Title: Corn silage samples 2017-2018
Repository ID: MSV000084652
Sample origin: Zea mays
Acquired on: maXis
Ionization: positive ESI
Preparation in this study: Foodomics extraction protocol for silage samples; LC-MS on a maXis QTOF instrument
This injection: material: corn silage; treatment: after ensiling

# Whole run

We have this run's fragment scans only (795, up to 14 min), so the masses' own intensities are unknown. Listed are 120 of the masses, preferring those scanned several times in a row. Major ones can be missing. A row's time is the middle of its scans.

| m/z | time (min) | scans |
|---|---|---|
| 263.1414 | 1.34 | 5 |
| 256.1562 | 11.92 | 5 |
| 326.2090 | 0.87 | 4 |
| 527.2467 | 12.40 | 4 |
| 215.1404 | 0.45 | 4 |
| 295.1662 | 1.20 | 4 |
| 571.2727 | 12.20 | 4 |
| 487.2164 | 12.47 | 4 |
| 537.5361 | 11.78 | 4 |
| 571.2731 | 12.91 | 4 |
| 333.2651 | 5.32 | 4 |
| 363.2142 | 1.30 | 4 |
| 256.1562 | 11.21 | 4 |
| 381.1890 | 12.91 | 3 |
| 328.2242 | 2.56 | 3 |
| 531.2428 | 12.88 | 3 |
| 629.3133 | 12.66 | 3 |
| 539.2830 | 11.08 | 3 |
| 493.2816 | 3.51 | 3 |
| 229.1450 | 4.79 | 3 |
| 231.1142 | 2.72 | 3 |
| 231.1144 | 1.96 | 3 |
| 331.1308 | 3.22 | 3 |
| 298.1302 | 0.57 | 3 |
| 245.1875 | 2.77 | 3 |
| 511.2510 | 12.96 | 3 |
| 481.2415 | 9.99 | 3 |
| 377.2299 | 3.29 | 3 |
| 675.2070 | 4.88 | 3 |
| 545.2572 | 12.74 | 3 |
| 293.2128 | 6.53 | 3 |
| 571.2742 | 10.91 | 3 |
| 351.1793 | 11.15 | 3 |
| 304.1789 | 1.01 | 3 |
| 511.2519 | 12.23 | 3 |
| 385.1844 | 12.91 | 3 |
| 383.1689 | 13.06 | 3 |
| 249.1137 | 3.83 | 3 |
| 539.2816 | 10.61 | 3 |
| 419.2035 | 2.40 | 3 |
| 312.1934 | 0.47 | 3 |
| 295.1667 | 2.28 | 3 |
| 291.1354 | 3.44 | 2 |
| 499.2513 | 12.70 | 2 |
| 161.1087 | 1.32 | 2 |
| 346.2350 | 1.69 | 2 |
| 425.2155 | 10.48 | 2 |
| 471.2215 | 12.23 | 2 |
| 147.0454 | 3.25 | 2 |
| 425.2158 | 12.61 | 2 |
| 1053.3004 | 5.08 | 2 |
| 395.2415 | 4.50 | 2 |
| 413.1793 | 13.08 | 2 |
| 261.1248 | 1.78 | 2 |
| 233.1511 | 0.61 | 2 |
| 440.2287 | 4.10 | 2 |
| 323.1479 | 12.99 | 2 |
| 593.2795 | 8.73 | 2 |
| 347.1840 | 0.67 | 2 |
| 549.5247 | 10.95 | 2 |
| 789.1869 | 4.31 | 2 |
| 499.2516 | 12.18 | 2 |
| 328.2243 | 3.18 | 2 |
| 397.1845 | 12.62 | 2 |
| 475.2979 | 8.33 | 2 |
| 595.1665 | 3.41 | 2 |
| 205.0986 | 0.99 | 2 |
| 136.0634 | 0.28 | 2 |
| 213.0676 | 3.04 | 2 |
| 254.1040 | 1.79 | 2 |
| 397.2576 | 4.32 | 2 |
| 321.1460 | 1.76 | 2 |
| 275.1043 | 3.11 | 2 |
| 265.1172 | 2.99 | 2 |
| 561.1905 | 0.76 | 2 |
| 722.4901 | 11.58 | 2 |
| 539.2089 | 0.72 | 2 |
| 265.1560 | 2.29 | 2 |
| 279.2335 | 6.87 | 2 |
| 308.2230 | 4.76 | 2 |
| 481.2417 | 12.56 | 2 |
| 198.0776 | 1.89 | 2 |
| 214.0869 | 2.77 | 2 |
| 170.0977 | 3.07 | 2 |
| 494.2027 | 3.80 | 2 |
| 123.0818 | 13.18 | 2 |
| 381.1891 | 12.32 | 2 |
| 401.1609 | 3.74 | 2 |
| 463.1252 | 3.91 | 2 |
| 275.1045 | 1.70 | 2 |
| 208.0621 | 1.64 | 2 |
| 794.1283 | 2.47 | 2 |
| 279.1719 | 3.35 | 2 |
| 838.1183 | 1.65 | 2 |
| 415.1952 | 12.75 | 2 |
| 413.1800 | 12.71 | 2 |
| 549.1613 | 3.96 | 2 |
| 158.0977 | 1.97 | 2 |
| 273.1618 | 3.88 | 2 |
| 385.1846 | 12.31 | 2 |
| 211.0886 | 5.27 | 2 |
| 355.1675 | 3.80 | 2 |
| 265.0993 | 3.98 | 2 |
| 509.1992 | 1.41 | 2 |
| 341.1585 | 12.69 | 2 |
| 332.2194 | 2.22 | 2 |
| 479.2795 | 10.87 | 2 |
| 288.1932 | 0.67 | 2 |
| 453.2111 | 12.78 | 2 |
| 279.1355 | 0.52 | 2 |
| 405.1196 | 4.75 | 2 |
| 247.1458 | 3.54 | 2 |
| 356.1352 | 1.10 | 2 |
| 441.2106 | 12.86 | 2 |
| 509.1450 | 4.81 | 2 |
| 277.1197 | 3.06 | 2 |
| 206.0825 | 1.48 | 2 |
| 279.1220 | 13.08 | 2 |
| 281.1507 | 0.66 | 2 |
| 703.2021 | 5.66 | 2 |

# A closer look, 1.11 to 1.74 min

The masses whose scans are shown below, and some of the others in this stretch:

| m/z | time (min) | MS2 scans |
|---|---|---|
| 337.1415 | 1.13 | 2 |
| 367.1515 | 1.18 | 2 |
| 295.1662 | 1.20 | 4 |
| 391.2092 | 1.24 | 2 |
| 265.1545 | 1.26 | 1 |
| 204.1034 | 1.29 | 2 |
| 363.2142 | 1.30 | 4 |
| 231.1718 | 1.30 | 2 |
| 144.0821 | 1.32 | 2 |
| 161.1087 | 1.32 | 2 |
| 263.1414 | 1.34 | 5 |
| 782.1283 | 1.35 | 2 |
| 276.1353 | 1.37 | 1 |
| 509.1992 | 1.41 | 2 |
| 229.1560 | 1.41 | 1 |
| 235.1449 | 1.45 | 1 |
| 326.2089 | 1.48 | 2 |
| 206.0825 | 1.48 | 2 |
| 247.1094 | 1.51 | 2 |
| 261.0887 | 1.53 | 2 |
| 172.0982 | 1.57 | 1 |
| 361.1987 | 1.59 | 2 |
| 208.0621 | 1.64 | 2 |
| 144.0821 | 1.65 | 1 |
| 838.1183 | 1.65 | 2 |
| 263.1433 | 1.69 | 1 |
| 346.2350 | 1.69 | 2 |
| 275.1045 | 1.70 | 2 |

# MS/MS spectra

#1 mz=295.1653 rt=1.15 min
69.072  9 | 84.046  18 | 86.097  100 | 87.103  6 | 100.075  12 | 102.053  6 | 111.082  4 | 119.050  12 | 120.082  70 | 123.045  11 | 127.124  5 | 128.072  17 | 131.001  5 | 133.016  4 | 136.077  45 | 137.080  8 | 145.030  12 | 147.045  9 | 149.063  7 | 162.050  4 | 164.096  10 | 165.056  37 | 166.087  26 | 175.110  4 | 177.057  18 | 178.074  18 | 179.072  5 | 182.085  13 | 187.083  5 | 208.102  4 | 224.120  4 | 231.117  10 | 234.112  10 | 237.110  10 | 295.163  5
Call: Best ion formula, uncertain: C15H23N2O4+. The call may need more than this one scan. Confidence 0.62.

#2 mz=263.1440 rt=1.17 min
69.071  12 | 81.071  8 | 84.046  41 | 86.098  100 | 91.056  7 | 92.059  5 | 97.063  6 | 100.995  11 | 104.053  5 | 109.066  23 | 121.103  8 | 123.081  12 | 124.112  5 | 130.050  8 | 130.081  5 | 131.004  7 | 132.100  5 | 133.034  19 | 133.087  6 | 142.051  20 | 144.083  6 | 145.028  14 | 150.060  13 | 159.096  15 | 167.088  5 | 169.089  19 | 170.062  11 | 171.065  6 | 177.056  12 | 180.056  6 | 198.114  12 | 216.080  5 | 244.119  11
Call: Ion C11H23N2O3S+, likely [M+H]+ of C11H22N2O3S; structure open. Confidence 0.76. Likely class: Carboxylic acids and derivatives.

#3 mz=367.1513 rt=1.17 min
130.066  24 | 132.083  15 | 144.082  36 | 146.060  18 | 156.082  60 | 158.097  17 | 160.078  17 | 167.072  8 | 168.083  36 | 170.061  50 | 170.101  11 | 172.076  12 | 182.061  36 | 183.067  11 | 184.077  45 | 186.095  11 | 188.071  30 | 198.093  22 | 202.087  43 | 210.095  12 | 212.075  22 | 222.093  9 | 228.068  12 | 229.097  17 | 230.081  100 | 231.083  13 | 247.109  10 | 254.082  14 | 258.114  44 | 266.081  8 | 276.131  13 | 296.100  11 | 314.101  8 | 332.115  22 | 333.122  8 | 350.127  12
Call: Precursor loses NH3 to 350.127, H2O + NH3 to 332.115. Low-mass fragments fit 144.082 C10H10N+, 132.083 C9H10N+. Tentative formulas, best first: C17H23N2O7+, score 0.48. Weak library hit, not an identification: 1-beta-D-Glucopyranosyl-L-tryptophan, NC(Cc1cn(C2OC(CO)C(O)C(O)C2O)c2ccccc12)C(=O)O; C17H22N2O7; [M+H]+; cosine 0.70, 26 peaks.

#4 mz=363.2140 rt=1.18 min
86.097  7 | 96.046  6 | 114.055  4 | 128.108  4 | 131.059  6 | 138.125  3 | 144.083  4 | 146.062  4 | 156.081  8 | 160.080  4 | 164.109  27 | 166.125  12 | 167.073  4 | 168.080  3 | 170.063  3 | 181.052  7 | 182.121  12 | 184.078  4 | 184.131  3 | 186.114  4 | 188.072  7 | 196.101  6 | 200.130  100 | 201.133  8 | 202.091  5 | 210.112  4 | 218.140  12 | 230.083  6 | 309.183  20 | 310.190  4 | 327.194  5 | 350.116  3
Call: Precursor loses 3 H2O to 309.183. Best ion formula, uncertain: C16H31N2O7+. Confidence 0.70.
Structure candidates for C16H30N2O7 [M+H]+, most likely first: CC(C)C(NC(=O)C(NCC1(O)OCCC(O)C1O)C(C)C)C(=O)O (in silico), p=17%; none of these, p=83%

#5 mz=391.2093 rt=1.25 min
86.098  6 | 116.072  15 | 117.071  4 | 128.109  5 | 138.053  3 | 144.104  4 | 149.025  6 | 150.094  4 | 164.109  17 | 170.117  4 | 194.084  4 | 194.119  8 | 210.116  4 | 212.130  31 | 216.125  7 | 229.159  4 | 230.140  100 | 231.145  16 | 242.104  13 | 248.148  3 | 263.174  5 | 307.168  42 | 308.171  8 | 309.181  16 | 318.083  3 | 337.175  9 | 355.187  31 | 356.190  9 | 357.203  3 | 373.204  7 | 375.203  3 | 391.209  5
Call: Ion C17H31N2O8+, likely [M+H]+ of C17H30N2O8; structure open. Confidence 0.92. Likely class: Carboxylic acids and derivatives.
Structure candidates for C17H30N2O8 [M+H]+, most likely first: CC(C)CC(NCC(=O)C(O)C(O)C(O)CO)C(=O)N1CCCC1C(=O)O (in silico), p=17%; CCC(C)C(NCC(=O)C(O)C(O)C(O)CO)C(=O)N1CCCC1C(=O)O (in silico), p=3%; none of these, p=80%

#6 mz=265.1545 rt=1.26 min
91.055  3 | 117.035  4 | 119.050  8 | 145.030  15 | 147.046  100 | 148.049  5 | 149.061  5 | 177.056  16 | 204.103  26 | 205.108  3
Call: Likely Feruloylputrescine, COc1cc(C=CC(=O)NCCCCN)ccc1O (C14H20N2O3, [M+H]+). Confidence 0.75. Likely class: Cinnamic acids and derivatives.
Structure candidates for C14H20N2O3 [M+H]+, most likely first: Feruloylputrescine, COc1cc(C=CC(=O)NCCCCN)ccc1O, p=75%; COc1ccc(C=CC(=O)NCCCCN)cc1O, p=3%; none of these, p=22%

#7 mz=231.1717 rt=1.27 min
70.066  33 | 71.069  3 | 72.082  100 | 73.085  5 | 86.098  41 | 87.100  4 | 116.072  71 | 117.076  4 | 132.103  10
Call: Ion C11H23N2O3+, likely [M+H]+ of C11H22N2O3; structure open. Confidence 0.99.

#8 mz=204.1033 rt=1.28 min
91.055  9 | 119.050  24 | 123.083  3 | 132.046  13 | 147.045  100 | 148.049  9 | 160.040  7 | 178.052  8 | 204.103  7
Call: Tentatively N-cyclopropyl-3-(4-hydroxyphenyl)prop-2-enamide, O=C(C=Cc1ccc(O)cc1)NC1CC1 or a related isomer (C12H13NO2, [M+H]+). Confidence 0.51.
Structure candidates for C12H13NO2 [M+H]+, most likely first: N-cyclopropyl-3-(4-hydroxyphenyl)prop-2-enamide, O=C(C=Cc1ccc(O)cc1)NC1CC1, p=24%; 3-(4-hydroxyphenyl)-N-prop-2-enylprop-2-enamide, C=CCNC(=O)C=Cc1ccc(O)cc1, p=23%; none of these, p=53%

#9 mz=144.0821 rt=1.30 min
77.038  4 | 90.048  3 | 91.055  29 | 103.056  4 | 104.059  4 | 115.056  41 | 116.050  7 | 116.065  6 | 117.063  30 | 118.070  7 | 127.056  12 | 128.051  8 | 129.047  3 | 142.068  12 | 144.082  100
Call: Ion formula C10H10N+; adduct and structure open. Confidence 0.92.

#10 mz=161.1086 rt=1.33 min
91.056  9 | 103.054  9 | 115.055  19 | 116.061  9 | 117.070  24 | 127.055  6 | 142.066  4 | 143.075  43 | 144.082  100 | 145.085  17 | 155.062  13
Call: Precursor loses NH3 to 144.082. Likely Tryptamine, NCCc1c[nH]c2ccccc12 (C10H12N2, [M+H]+). Confidence 0.83. Likely class: Indoles and derivatives.
Structure candidates for C10H12N2 [M+H]+, most likely first: Tryptamine, NCCc1c[nH]c2ccccc12, p=83%; none of these, p=17%

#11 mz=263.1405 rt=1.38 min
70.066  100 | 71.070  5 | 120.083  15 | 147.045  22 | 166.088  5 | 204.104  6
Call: Tentatively Prolylyphenylalanine, O=C(O)C(Cc1ccccc1)NC(=O)C1CCCN1 or a related isomer (C14H18N2O3, [M+H]+). Confidence 0.55.

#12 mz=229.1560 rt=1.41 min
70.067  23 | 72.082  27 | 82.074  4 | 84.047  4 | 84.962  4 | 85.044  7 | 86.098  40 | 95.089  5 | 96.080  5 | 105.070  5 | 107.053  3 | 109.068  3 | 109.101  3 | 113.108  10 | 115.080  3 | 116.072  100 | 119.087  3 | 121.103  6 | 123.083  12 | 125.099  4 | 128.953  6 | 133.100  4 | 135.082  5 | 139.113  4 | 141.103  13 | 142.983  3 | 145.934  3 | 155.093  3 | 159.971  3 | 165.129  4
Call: Ion C11H21N2O3+, likely [M+H]+ of C11H20N2O3; structure open. Confidence 0.92. Likely class: Carboxylic acids and derivatives.

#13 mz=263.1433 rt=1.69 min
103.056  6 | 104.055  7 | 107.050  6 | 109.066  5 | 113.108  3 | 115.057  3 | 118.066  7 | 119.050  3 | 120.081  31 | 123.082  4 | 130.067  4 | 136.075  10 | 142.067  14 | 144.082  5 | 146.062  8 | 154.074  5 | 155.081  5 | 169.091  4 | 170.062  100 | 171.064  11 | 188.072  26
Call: Low-mass fragments fit 142.067 C10H8N+, 103.056 C8H7+.

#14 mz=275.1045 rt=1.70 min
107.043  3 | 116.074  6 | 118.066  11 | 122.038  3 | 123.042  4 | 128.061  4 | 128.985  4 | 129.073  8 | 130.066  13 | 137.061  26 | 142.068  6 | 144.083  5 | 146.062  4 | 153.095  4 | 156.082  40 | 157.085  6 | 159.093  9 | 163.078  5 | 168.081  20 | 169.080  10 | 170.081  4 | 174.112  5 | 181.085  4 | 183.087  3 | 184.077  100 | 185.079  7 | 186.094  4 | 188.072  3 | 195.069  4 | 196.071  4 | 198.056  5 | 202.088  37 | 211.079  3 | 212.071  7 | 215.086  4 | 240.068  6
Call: Low-mass fragments fit 156.082 C11H10N+, 144.083 C10H10N+, 142.068 C10H8N+. Tentative formulas, best first: C14H15N2O4+, score 0.79. Top candidate: [M+H]+ of C14H14N2O4.

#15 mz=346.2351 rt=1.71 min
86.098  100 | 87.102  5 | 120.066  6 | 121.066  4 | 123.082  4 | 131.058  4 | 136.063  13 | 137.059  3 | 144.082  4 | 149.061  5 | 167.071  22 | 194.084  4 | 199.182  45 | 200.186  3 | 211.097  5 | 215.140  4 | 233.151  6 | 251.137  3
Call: Low-mass fragments fit 120.066 C4H10NO3+, 86.098 C5H12N+. Commonly read as 86.098 (leucine or isoleucine immonium), though other structures fit. Tentative formulas, best first: C16H32N3O5+, score 0.23.

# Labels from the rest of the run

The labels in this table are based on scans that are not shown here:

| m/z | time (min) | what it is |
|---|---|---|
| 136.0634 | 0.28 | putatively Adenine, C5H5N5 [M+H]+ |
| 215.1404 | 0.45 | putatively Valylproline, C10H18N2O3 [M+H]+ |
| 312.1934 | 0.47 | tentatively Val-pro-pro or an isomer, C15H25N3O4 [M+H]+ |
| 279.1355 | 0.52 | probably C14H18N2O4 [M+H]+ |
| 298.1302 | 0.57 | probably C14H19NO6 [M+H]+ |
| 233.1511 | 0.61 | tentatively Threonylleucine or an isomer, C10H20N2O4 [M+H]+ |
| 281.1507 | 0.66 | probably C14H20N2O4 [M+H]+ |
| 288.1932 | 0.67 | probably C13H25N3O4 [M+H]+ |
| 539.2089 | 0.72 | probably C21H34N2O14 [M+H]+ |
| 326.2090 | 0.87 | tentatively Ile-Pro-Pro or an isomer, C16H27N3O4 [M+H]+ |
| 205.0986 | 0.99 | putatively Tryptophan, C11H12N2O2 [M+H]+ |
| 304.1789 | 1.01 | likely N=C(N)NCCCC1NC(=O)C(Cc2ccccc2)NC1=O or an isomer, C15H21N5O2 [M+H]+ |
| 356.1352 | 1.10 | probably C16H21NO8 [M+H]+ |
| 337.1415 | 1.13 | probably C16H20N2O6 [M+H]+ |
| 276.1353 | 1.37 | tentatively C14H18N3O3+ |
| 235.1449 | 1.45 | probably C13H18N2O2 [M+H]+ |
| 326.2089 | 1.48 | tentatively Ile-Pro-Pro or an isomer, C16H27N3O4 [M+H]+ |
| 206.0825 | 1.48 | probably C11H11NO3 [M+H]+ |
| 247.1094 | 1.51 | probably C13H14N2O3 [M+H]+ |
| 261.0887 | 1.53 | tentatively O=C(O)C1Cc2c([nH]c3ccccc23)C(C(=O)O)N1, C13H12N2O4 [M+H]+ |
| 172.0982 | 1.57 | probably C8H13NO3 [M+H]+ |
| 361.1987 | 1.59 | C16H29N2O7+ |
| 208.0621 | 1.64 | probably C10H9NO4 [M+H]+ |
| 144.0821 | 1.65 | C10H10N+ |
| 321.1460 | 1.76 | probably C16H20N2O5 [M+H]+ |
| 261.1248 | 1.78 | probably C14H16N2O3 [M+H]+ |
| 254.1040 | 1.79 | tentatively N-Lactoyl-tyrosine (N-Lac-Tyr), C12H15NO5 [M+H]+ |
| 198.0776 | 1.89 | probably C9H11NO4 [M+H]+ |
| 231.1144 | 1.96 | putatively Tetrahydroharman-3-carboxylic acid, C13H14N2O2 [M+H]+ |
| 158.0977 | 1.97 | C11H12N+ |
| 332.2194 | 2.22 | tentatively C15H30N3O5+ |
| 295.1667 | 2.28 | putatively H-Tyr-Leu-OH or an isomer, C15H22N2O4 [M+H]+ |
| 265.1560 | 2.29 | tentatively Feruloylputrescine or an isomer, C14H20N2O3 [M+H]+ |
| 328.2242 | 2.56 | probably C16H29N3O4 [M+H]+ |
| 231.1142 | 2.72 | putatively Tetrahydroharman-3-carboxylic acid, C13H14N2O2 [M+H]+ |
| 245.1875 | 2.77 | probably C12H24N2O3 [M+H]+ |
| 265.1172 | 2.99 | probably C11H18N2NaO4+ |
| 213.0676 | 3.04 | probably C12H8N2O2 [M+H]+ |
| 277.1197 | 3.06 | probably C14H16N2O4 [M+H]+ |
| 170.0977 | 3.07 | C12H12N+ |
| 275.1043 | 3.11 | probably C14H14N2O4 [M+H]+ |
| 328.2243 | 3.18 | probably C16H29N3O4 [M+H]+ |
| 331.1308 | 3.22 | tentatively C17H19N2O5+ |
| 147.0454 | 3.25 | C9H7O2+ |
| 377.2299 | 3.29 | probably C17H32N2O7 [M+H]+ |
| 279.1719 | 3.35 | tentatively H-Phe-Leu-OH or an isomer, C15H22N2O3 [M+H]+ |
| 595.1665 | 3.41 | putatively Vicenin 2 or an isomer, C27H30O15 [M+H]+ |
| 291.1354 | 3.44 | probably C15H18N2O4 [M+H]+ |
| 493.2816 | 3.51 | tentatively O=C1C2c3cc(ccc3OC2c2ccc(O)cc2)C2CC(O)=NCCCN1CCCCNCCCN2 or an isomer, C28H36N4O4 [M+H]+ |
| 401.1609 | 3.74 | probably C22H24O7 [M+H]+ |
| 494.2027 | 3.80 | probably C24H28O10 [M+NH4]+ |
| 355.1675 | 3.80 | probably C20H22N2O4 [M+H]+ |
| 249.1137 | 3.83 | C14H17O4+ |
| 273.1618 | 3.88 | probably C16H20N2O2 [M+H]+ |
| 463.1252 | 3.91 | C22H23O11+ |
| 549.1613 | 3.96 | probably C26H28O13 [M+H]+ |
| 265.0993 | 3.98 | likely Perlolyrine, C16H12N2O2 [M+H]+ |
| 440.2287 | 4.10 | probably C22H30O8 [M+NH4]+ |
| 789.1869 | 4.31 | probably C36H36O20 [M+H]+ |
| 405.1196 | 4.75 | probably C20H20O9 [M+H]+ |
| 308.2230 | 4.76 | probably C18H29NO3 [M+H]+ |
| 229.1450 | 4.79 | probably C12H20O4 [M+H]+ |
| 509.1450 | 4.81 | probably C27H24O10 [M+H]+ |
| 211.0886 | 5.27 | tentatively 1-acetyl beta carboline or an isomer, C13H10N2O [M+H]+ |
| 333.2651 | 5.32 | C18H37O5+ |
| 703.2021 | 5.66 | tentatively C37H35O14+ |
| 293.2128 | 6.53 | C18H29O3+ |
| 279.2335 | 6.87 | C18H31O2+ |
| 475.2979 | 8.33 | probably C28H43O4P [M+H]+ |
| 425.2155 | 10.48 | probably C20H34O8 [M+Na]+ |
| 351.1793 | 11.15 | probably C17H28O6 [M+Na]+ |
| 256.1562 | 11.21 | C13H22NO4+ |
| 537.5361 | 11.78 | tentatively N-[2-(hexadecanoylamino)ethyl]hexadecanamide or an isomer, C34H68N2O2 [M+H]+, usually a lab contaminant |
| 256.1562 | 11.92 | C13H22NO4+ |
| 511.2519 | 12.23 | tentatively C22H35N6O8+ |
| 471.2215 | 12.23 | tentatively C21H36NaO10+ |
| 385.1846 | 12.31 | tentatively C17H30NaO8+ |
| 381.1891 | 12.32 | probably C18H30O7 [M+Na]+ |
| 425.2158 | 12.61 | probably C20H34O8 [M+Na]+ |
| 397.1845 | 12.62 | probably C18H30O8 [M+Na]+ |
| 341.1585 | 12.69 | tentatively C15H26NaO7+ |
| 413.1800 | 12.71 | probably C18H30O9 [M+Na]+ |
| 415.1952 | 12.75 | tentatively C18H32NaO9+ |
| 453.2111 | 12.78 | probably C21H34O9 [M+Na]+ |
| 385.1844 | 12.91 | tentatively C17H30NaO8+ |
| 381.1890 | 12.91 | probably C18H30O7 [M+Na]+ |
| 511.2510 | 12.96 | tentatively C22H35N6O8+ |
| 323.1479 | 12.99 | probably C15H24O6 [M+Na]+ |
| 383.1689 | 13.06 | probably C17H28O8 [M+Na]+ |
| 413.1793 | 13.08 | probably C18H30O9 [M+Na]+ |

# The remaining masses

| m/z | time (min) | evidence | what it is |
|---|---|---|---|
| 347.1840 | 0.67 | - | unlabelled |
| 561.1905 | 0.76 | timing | probably [M+Na]+ of the molecule that gives 539.2089 (C21H34N2O14) |
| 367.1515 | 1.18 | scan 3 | unlabelled |
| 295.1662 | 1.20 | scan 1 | tentatively C15H23N2O4+ |
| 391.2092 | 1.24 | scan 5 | probably C17H30N2O8 [M+H]+ |
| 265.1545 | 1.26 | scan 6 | likely Feruloylputrescine, C14H20N2O3 [M+H]+ |
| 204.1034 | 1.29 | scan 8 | tentatively N-cyclopropyl-3-(4-hydroxyphenyl)prop-2-enamide or an isomer, C12H13NO2 [M+H]+ |
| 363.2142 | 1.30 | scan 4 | tentatively C16H31N2O7+ |
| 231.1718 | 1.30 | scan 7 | probably C11H22N2O3 [M+H]+ |
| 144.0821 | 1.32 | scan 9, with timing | probably [M+H-NH3]+ of the molecule that gives 161.1087 (likely Tryptamine) |
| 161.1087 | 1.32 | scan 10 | likely Tryptamine, C10H12N2 [M+H]+ |
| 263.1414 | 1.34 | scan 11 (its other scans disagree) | tentatively Prolylyphenylalanine or an isomer, C14H18N2O3 [M+H]+ |
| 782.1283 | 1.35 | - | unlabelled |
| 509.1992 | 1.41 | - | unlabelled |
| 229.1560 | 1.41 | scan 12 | probably C11H20N2O3 [M+H]+ |
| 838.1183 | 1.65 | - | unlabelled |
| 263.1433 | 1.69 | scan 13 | unlabelled |
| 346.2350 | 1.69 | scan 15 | unlabelled |
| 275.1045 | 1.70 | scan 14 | unlabelled |
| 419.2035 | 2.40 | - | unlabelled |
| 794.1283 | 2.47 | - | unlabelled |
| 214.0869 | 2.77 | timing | probably [M+H-NH3]+ of the molecule that gives 231.1142 (putatively Tetrahydroharman-3-carboxylic acid) |
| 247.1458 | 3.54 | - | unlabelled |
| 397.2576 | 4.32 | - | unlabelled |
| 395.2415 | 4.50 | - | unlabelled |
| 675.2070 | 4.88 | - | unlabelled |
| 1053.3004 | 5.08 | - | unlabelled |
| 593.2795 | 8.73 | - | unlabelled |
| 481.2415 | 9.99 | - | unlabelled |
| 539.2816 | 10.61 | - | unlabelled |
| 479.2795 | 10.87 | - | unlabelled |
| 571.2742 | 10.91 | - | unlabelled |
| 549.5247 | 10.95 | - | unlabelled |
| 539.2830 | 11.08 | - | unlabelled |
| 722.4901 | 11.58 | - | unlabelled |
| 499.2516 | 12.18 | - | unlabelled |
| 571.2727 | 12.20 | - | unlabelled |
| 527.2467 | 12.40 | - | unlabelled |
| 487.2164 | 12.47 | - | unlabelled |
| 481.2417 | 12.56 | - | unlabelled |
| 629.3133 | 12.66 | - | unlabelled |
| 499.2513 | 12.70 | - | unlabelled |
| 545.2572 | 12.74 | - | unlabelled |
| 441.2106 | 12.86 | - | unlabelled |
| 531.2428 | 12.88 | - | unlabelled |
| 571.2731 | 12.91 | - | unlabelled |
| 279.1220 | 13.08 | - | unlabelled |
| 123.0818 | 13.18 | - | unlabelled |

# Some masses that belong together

- At 0.72 min, 2 masses probably come from one molecule, C21H34N2O14: 539.2089 [M+H]+ and 561.1905 [M+Na]+.
- At 1.32 min, 2 masses probably come from one molecule, likely Tryptamine (C10H12N2): 161.1087 [M+H]+ and 144.0821 [M+H-NH3]+.
- At 2.72 min, 2 masses probably come from one molecule, putatively Tetrahydroharman-3-carboxylic acid (C13H14N2O2): 231.1142 [M+H]+ and 214.0869 [M+H-NH3]+.